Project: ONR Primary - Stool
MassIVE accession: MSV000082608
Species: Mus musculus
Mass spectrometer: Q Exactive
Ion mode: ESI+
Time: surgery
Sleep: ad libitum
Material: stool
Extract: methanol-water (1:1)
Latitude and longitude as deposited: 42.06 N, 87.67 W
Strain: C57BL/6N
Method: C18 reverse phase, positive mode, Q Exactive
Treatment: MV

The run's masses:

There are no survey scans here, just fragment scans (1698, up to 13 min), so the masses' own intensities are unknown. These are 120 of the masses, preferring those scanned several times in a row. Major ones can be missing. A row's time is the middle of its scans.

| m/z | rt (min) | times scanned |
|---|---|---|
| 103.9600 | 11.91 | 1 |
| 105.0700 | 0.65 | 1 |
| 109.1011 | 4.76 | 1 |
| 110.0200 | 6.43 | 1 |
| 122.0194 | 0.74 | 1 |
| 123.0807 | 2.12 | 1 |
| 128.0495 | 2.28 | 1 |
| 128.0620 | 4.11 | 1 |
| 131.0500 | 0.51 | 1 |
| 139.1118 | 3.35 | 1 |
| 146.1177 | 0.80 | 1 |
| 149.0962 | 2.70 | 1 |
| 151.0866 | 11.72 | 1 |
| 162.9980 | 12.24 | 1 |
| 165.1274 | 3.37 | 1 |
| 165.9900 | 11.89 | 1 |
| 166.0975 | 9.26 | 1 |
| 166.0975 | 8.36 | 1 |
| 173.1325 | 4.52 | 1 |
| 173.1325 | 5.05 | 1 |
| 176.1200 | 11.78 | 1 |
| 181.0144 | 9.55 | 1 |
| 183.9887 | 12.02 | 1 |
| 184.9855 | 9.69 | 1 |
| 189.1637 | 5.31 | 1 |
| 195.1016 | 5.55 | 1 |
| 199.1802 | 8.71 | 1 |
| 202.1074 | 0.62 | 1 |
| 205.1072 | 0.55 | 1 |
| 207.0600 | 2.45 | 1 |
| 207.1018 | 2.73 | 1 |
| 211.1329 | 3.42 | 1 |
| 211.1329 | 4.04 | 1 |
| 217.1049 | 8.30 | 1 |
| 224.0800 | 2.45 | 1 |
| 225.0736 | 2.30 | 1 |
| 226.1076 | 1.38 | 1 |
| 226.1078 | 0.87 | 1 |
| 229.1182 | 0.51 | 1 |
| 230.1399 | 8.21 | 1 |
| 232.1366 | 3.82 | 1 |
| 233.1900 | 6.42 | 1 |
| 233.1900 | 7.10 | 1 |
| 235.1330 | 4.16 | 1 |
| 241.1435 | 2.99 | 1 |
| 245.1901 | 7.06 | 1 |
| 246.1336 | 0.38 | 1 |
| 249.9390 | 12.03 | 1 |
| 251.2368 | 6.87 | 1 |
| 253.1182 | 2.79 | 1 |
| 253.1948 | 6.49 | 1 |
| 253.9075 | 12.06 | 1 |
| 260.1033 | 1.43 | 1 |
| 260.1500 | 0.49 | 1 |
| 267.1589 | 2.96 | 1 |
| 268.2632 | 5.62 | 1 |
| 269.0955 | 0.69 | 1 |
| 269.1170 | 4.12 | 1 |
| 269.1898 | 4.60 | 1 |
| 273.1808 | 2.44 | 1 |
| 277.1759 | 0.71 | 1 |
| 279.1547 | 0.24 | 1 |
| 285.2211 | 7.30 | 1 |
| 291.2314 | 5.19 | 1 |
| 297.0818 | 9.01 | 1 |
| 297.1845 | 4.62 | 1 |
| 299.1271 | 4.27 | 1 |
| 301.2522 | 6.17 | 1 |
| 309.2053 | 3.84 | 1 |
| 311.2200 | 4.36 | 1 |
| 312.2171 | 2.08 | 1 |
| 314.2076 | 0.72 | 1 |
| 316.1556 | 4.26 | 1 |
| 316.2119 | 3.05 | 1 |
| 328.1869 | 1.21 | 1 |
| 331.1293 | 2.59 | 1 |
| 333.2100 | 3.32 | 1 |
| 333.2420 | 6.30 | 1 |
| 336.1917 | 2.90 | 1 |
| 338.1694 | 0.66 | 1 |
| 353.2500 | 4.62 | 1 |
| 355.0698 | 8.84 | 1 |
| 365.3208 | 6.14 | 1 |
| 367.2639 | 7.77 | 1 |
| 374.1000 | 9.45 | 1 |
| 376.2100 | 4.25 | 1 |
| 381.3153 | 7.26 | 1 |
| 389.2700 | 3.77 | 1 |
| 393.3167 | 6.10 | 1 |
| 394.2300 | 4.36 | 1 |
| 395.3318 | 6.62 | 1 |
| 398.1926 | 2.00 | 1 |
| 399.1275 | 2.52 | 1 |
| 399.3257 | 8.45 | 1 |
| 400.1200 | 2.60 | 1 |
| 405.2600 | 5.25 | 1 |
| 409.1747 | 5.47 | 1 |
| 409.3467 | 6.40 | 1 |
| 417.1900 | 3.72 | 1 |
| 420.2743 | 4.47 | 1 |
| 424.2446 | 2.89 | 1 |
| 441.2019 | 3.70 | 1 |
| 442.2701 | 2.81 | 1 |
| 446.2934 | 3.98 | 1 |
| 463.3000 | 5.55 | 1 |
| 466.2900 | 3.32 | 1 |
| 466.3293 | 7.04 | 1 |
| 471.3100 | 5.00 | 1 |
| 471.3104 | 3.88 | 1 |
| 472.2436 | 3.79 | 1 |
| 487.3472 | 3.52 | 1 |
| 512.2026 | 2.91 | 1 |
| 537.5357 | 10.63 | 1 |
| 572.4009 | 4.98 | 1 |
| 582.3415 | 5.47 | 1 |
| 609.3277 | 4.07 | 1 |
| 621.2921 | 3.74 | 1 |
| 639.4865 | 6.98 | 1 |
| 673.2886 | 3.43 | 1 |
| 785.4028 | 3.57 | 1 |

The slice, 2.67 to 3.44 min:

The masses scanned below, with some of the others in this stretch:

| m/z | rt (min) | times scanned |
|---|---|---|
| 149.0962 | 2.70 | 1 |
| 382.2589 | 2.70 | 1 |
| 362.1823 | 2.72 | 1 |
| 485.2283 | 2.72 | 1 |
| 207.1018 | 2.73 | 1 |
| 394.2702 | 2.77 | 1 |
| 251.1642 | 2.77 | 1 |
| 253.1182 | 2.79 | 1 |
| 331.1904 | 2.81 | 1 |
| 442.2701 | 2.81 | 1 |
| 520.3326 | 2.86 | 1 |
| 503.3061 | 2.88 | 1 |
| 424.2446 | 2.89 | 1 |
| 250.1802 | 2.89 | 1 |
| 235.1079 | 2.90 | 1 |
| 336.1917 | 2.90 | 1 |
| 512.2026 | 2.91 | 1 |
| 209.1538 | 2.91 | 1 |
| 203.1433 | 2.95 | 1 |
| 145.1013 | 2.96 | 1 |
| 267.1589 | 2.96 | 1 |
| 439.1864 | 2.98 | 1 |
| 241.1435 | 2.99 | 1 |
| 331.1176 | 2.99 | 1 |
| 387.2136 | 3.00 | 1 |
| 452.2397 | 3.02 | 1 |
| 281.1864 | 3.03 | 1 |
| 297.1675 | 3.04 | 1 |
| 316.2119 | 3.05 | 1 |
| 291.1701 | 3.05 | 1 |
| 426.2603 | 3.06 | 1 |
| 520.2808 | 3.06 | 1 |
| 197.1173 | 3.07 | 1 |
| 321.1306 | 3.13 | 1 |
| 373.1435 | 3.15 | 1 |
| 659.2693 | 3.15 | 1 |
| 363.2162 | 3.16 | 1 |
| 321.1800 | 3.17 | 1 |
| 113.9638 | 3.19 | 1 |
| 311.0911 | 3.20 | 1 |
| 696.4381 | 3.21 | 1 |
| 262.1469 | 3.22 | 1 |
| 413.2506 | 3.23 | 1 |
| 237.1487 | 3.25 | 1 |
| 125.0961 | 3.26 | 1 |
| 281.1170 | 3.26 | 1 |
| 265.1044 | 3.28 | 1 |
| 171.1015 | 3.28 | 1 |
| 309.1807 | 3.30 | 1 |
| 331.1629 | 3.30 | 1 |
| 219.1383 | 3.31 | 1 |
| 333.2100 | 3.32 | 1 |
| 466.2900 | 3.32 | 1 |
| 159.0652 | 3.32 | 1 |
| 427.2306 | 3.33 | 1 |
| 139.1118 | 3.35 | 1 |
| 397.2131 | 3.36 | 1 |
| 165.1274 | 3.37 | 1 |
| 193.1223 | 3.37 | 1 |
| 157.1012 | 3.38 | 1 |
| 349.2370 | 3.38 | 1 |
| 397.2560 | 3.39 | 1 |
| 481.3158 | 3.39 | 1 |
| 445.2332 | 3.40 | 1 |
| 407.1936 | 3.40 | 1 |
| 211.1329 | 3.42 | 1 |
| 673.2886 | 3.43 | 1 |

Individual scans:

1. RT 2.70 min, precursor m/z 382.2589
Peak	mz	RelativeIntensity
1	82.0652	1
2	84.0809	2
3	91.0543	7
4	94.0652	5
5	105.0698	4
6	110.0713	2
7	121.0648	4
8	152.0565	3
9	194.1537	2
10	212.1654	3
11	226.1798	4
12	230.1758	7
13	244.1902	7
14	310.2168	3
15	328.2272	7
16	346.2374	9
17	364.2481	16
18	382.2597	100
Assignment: Likely formula C21H35NO5 ([M+H]+, ion C21H36NO5+).
Peak assignments: 382.2597 C21H36NO5+ precursor; 364.2481 C21H34NO4+ (H2O lost); 346.2374 C21H32NO3+ (2 H2O lost); 328.2272 C21H30NO2+ (3 H2O lost); 310.2168 C21H28NO+; 244.1902 C13H26NO3+; 230.1758 C12H24NO3+; 226.1798 C13H24NO2+; 212.1654 C12H22NO2+; 194.1537 C12H20NO+; 121.0648 C8H9O+; 105.0698 C8H9+; 94.0652 C6H8N+; 91.0543 C7H7+; 84.0809 C5H10N+; 82.0652 C5H8N+

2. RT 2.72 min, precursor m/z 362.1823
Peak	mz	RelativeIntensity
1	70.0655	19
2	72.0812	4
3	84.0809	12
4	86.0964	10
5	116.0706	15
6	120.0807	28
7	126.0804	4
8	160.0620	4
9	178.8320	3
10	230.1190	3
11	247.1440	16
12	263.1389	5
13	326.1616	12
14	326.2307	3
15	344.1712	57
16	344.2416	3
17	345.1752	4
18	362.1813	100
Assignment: Formula C17H23N5O4 ([M+H]+), rings plus double bonds: 9. No structure assigned.
Peak assignments: 362.1813 C17H24N5O4+ precursor; 344.1712 C17H22N5O3+ (H2O lost); 326.1616 C17H20N5O2+ (2 H2O lost); 263.1389 C14H19N2O3+ (C3H5N3O lost); 247.1440 C14H19N2O2+; 160.0620 C7H6N5+; 120.0807 C8H10N+; 116.0706 C5H10NO2+; 86.0964 C5H12N+; 84.0809 C5H10N+; 72.0812 C4H10N+; 70.0655 C4H8N+

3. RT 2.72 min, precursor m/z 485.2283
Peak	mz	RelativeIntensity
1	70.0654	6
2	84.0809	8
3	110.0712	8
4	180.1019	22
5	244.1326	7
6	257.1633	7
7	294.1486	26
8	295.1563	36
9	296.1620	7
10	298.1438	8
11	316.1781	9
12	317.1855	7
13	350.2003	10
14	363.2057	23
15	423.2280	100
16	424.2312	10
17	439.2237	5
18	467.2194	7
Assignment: Precursor ion composition C26H33N2O7+; no structure assigned.
Peak assignments: 467.2194 C26H31N2O6+ (H2O lost); 439.2237 C25H31N2O5+ (CH2O2 lost); 423.2280 C25H31N2O4+ (CH2O3 lost); 363.2057 C23H27N2O2+; 317.1855 C18H25N2O3+; 298.1438 C18H20NO3+; 295.1563 C19H21NO2+•; 294.1486 C19H20NO2+; 244.1326 C15H18NO2+; 180.1019 C10H14NO2+; 84.0809 C5H10N+; 70.0654 C4H8N+

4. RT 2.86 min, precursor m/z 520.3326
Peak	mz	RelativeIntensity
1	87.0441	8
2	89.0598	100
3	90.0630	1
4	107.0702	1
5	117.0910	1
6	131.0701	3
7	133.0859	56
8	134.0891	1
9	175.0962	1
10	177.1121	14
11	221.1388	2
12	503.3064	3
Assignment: Level 2: undecaethylene glycol | C22H46O12 | [M+NH4]+ | C(COCCOCCOCCO)OCCOCCOCCOCCOCCOCCOCCO.
Peak assignments: 503.3064 C22H47O12+ (NH3 lost); 221.1388 C10H21O5+; 177.1121 C8H17O4+; 175.0962 C8H15O4+; 133.0859 C6H13O3+; 131.0701 C6H11O3+; 89.0598 C4H9O2+; 87.0441 C4H7O2+

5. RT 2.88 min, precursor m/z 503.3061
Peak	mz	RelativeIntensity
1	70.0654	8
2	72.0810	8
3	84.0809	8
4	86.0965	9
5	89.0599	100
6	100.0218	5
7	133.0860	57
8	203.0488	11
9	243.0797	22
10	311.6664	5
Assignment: Comes out with scan 4, and together they fit one molecule, C22H46O12, as [M+NH4]+ there and [M+H]+ here. Tentatively undecaethylene glycol, OCCOCCOCCOCCOCCOCCOCCOCCOCCOCCOCCO (C22H46O12, [M+H]+).
Candidates for C22H46O12 [M+H]+, with the chance of each: undecaethylene glycol, OCCOCCOCCOCCOCCOCCOCCOCCOCCOCCOCCO, p=65%; none of these, p=35%
Peak assignments: 133.0860 C6H13O3+; 89.0599 C4H9O2+

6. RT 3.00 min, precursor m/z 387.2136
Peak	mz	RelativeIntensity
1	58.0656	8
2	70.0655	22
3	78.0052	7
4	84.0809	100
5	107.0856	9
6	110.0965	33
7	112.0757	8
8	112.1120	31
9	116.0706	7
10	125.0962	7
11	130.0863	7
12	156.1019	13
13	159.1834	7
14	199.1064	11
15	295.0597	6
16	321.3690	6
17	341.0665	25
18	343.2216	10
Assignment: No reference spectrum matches. Formula: undetermined. Small ions: 156.1019 C8H14NO2+, 130.0863 C6H12NO2+, 125.0962 C8H13O+, 116.0706 C5H10NO2+, 112.1120 C7H14N+, 112.0757 C6H10NO+, 110.0965 C7H12N+, 107.0856 C8H11+, 84.0809 C5H10N+, 70.0655 C4H8N+, 58.0656 C3H8N+.

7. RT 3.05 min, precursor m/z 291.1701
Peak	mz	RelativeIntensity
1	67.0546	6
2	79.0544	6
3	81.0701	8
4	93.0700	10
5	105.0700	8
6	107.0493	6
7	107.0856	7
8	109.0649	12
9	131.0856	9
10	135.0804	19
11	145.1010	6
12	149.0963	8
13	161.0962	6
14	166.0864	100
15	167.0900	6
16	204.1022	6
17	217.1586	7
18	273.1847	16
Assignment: Ion formula probably C16H23N2O3+.
Peak assignments: 217.1586 C15H21O+ (CH2N2O2 lost); 204.1022 C12H14NO2+ (C4H9NO lost); 166.0864 C9H12NO2+; 161.0962 C11H13O+; 149.0963 C10H13O+; 145.1010 C11H13+; 135.0804 C9H11O+; 131.0856 C10H11+; 109.0649 C7H9O+; 107.0856 C8H11+; 107.0493 C7H7O+; 105.0700 C8H9+; 93.0700 C7H9+; 81.0701 C6H9+; 79.0544 C6H7+; 67.0546 C5H7+

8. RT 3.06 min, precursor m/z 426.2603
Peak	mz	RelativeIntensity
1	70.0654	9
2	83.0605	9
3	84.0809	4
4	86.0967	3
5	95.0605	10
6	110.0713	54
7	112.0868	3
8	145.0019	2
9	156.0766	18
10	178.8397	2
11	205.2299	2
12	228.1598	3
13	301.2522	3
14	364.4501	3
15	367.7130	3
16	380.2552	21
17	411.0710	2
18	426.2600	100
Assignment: Formula C21H35N3O6 ([M+H]+), rings plus double bonds: 6. No structure assigned.
Peak assignments: 426.2600 C21H36N3O6+ precursor; 380.2552 C20H34N3O4+ (CH2O2 lost); 228.1598 C12H22NO3+; 156.0766 C6H10N3O2+; 112.0868 C5H10N3+; 110.0713 C5H8N3+; 95.0605 C5H7N2+; 86.0967 C5H12N+; 84.0809 C5H10N+; 83.0605 C4H7N2+; 70.0654 C4H8N+

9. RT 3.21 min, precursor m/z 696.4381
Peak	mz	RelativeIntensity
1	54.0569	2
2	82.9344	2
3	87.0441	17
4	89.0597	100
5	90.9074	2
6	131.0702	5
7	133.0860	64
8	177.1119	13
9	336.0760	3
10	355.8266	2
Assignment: [M+NH4]+ of C30H62O16, probably HO-PEG15-OH, OCCOCCOCCOCCOCCOCCOCCOCCOCCOCCOCCOCCOCCOCCOCCO.
Candidates for C30H62O16 [M+NH4]+, with the chance of each: HO-PEG15-OH, OCCOCCOCCOCCOCCOCCOCCOCCOCCOCCOCCOCCOCCOCCOCCO, p=89%; none of these, p=11%
Peak assignments: 177.1119 C8H17O4+; 133.0860 C6H13O3+; 131.0702 C6H11O3+; 89.0597 C4H9O2+; 87.0441 C4H7O2+

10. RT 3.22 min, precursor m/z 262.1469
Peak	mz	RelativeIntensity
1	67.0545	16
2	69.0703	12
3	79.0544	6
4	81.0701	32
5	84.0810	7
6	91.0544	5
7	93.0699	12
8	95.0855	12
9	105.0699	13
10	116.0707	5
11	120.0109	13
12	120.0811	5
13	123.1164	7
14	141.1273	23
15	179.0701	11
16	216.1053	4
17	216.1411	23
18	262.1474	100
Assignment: Likely formula C12H23NO3S ([M+H]+, ion C12H24NO3S+).
Peak assignments: 262.1474 C12H24NO3S+ precursor; 216.1411 C11H22NOS+ (CH2O2 lost); 216.1053 C10H18NO2S+ (C2H6O lost); 141.1273 C9H17O+; 123.1164 C9H15+; 120.0811 C8H10N+; 120.0109 C3H6NO2S+; 116.0707 C5H10NO2+; 105.0699 C8H9+; 95.0855 C7H11+; 93.0699 C7H9+; 91.0544 C7H7+; 84.0810 C5H10N+; 81.0701 C6H9+; 79.0544 C6H7+; 69.0703 C5H9+; 67.0545 C5H7+

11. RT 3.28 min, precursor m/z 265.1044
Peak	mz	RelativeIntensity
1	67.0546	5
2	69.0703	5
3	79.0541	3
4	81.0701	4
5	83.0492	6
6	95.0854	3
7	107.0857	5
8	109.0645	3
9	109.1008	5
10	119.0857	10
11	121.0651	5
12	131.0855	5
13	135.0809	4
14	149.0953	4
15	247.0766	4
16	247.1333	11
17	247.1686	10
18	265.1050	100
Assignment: Ion formula C12H18NaO5+; adduct and structure open. Another ion of the same compound would help confirm this.
Peak assignments: 265.1050 C12H18NaO5+ precursor; 149.0953 C10H13O+; 135.0809 C9H11O+; 131.0855 C10H11+; 121.0651 C8H9O+; 119.0857 C9H11+; 109.1008 C8H13+; 109.0645 C7H9O+; 107.0857 C8H11+; 95.0854 C7H11+; 83.0492 C5H7O+; 81.0701 C6H9+; 79.0541 C6H7+; 69.0703 C5H9+; 67.0546 C5H7+

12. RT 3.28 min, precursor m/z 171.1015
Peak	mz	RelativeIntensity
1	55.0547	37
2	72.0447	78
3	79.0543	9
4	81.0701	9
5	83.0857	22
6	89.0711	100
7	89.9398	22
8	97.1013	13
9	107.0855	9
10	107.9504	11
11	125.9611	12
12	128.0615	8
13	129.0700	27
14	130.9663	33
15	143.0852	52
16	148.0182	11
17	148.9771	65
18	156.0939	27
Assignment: Ion formula C9H15O3+; adduct and structure open. Some main peaks are unassigned, so the spectrum may be mixed.

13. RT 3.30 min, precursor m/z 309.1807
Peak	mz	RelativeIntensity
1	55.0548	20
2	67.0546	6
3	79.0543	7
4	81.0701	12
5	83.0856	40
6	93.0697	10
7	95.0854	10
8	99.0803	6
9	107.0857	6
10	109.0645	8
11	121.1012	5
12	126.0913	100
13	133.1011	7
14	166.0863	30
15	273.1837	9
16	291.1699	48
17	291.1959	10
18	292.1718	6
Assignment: Ion formula probably C16H25N2O4+. This spectrum alone may not be enough to confirm it.
Peak assignments: 291.1699 C16H23N2O3+ (H2O lost); 166.0863 C9H12NO2+; 133.1011 C10H13+; 126.0913 C7H12NO+; 121.1012 C9H13+; 109.0645 C7H9O+; 107.0857 C8H11+; 99.0803 C6H11O+; 95.0854 C7H11+; 93.0697 C7H9+; 83.0856 C6H11+; 81.0701 C6H9+; 79.0543 C6H7+; 67.0546 C5H7+; 55.0548 C4H7+

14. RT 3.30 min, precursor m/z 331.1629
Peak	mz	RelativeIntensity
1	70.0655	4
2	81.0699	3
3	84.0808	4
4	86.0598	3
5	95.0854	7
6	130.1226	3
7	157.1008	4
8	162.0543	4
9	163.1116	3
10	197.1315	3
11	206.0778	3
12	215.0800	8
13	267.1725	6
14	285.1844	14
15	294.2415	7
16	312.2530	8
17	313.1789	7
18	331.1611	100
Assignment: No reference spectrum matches. Formula: undetermined. Small ions: 163.1116 C11H15O+, 157.1008 C12H13+, 130.1226 C7H16NO+, 95.0854 C7H11+, 86.0598 C4H8NO+, 84.0808 C5H10N+, 81.0699 C6H9+, 70.0655 C4H8N+.

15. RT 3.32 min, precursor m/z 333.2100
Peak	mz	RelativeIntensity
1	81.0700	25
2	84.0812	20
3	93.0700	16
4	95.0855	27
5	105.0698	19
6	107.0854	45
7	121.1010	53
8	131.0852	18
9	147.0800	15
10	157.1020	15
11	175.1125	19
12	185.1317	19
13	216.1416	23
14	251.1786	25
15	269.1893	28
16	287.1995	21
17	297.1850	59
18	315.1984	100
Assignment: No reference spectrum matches. Formula: undetermined. Small ions: 131.0852 C10H11+, 121.1010 C9H13+, 107.0854 C8H11+, 105.0698 C8H9+, 95.0855 C7H11+, 93.0700 C7H9+, 84.0812 C5H10N+, 81.0700 C6H9+.

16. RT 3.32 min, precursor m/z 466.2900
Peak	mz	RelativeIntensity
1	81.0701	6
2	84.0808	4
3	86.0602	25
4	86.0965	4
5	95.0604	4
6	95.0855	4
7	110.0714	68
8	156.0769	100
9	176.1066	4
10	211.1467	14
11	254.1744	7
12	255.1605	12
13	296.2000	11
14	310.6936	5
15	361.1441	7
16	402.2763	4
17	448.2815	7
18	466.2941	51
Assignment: Ion formula probably C24H40N3O6+. A better scan would help confirm this.
Peak assignments: 466.2941 C24H40N3O6+ precursor; 448.2815 C24H38N3O5+ (H2O lost); 402.2763 C23H36N3O3+ (CH2O2 + H2O lost); 254.1744 C14H24NO3+; 156.0769 C6H10N3O2+; 110.0714 C5H8N3+; 95.0855 C7H11+; 95.0604 C5H7N2+; 86.0602 C4H8NO+; 81.0701 C6H9+

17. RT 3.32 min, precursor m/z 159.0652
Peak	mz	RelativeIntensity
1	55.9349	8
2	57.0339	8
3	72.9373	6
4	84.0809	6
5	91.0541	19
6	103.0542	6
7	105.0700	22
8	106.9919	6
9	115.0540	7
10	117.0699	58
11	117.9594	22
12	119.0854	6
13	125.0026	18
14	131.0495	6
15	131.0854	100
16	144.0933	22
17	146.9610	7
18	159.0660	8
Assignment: Ion formula probably C7H11O4+. A better scan would help confirm this.

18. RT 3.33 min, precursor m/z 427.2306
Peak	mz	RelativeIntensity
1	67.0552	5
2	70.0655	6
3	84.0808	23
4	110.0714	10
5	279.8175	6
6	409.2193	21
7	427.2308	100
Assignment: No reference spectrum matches. Formula candidates: C18H31N6O6+ 0.21. Mass differences fit H2O to 409.2193. Small ions: 110.0714 C5H8N3+, 84.0808 C5H10N+, 70.0655 C4H8N+.

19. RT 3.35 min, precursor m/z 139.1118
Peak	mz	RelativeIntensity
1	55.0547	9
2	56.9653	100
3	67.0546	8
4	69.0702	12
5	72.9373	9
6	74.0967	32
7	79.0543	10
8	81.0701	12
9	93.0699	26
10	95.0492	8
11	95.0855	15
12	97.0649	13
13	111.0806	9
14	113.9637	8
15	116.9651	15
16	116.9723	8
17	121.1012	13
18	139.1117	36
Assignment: Ion formula C9H15O+; adduct and structure open.

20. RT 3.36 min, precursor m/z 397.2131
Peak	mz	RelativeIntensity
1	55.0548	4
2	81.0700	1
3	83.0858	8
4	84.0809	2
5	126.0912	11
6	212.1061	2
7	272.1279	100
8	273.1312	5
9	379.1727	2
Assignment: Ion formula probably C23H29N2O4+.
Peak assignments: 272.1279 C16H18NO3+; 126.0912 C7H12NO+; 83.0858 C6H11+; 55.0548 C4H7+

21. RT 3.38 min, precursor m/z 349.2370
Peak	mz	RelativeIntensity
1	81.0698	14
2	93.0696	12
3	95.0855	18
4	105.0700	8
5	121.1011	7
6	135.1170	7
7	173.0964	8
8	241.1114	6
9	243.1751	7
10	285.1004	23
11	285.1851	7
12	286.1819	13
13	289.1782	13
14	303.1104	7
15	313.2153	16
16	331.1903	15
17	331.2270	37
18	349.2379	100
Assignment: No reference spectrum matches. Formula: undetermined. Mass differences fit H2O to 331.2270, 2 H2O to 313.2153. Small ions: 135.1170 C10H15+, 121.1011 C9H13+, 105.0700 C8H9+, 95.0855 C7H11+, 93.0696 C7H9+, 81.0698 C6H9+.

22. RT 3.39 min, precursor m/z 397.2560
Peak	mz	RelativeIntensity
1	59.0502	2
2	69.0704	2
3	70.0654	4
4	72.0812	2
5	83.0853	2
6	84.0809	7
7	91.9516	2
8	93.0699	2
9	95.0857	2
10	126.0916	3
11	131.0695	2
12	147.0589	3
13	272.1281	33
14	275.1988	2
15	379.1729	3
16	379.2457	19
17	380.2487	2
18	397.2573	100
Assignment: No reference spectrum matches. Formula: undetermined. Mass differences fit H2O to 379.2457. Small ions: 126.0916 C7H12NO+, 95.0857 C7H11+, 93.0699 C7H9+, 84.0809 C5H10N+, 83.0853 C6H11+, 72.0812 C4H10N+, 70.0654 C4H8N+, 69.0704 C5H9+.

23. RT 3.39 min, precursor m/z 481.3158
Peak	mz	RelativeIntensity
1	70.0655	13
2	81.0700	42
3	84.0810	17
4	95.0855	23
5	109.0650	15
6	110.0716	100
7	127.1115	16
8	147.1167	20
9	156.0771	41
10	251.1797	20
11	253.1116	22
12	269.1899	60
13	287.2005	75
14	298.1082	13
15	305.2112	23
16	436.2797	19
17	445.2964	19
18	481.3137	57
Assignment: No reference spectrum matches. Formula: undetermined. Mass differences fit 2 H2O to 445.2964. Small ions: 156.0771 C6H10N3O2+, 147.1167 C11H15+, 110.0716 C5H8N3+, 109.0650 C7H9O+, 95.0855 C7H11+, 84.0810 C5H10N+, 81.0700 C6H9+, 70.0655 C4H8N+.

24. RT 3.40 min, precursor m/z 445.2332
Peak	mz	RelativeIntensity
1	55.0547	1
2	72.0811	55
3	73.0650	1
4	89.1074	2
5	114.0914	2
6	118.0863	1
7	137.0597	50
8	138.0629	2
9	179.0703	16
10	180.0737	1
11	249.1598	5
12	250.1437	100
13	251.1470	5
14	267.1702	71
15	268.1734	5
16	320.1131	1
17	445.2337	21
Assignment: Tentatively JBIR-94, COc1cc(CCC(=O)NCCCCNC(=O)CCc2ccc(O)c(OC)c2)ccc1O (C24H32N2O6, [M+H]+).
Candidates for C24H32N2O6 [M+H]+, with the chance of each: JBIR-94, COc1cc(CCC(=O)NCCCCNC(=O)CCc2ccc(O)c(OC)c2)ccc1O, p=70%; none of these, p=30%
Peak assignments: 445.2337 C24H33N2O6+ precursor; 267.1702 C14H23N2O3+; 250.1437 C14H20NO3+; 249.1598 C14H21N2O2+; 179.0703 C10H11O3+; 137.0597 C8H9O2+; 72.0811 C4H10N+

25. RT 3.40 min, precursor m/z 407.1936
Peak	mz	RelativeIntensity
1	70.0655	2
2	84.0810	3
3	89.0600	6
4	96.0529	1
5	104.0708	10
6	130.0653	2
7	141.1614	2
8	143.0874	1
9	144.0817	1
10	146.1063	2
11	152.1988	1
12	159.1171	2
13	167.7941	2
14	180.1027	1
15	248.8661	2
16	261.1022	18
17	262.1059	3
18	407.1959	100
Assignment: Ion formula C22H28N2NaO4+; adduct and structure open. Another ion of the same compound would help confirm this.

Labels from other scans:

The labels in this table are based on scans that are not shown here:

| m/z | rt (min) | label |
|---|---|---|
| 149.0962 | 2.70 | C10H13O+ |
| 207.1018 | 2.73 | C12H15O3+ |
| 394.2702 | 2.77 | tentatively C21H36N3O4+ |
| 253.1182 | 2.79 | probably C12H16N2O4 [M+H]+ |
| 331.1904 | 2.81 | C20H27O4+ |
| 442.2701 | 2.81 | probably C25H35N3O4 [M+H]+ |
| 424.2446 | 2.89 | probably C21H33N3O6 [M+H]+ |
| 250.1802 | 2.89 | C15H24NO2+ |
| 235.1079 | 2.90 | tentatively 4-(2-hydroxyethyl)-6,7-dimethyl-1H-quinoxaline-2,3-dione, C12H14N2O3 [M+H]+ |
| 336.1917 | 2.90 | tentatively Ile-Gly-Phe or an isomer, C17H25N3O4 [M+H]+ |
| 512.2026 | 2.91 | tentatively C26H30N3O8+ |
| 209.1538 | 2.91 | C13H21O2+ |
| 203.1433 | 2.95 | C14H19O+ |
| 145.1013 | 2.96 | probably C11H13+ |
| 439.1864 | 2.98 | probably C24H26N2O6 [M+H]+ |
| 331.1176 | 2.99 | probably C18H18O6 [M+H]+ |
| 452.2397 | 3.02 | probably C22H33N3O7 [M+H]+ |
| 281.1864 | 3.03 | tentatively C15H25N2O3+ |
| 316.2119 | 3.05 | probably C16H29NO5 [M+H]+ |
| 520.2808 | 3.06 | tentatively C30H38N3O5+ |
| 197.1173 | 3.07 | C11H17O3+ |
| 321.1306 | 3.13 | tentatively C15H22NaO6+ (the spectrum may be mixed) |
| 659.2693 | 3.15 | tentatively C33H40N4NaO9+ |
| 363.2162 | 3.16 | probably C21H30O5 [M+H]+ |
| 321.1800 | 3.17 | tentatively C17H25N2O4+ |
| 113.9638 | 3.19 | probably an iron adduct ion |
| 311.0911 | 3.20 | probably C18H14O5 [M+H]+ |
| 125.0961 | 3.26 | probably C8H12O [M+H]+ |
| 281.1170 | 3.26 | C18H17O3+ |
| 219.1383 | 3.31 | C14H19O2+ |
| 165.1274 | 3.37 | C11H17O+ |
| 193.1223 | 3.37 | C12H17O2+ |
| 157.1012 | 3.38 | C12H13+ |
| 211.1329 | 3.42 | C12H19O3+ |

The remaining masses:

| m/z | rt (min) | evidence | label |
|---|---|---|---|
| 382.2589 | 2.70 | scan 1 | probably C21H35NO5 [M+H]+ |
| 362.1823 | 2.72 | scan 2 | probably C17H23N5O4 [M+H]+ |
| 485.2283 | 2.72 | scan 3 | C26H33N2O7+ |
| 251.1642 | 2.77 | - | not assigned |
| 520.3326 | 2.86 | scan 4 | putatively undecaethylene glycol, C22H46O12 [M+NH4]+, usually a lab contaminant |
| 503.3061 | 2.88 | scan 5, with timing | probably [M+H]+ of the molecule that gives 520.3326 (putatively undecaethylene glycol), usually a lab contaminant |
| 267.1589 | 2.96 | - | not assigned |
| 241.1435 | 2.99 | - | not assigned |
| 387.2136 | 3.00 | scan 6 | not assigned |
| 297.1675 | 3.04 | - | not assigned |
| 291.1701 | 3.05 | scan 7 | tentatively C16H23N2O3+ |
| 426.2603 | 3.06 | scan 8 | probably C21H35N3O6 [M+H]+ |
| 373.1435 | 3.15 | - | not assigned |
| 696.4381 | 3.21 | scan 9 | likely HO-PEG15-OH, C30H62O16 [M+NH4]+, usually a lab contaminant |
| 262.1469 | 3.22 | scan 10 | probably C12H23NO3S [M+H]+ |
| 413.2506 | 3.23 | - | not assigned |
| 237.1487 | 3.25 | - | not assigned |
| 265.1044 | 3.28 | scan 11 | probably C12H18NaO5+ |
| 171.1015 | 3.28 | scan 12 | probably C9H15O3+ (the spectrum may be mixed) |
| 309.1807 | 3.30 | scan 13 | tentatively C16H25N2O4+ |
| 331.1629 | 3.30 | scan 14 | not assigned |
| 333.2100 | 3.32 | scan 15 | not assigned |
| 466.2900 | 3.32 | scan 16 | tentatively C24H40N3O6+ |
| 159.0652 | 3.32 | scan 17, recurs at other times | tentatively C7H11O4+ (perhaps background, or a peak's tail) |
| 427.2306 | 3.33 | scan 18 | not assigned |
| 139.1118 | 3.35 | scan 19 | probably C9H15O+ |
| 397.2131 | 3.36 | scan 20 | tentatively C23H29N2O4+ |
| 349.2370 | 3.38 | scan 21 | not assigned |
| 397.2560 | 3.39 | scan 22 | not assigned |
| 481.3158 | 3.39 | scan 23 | not assigned |
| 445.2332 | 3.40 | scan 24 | tentatively JBIR-94, C24H32N2O6 [M+H]+ |
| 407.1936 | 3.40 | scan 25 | probably C22H28N2NaO4+ |
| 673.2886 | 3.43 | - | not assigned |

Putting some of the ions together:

- At 2.86 min, 2 masses probably come from one molecule, putatively undecaethylene glycol (C22H46O12), usually a lab contaminant: 520.3326 [M+NH4]+ and 503.3061 [M+H]+.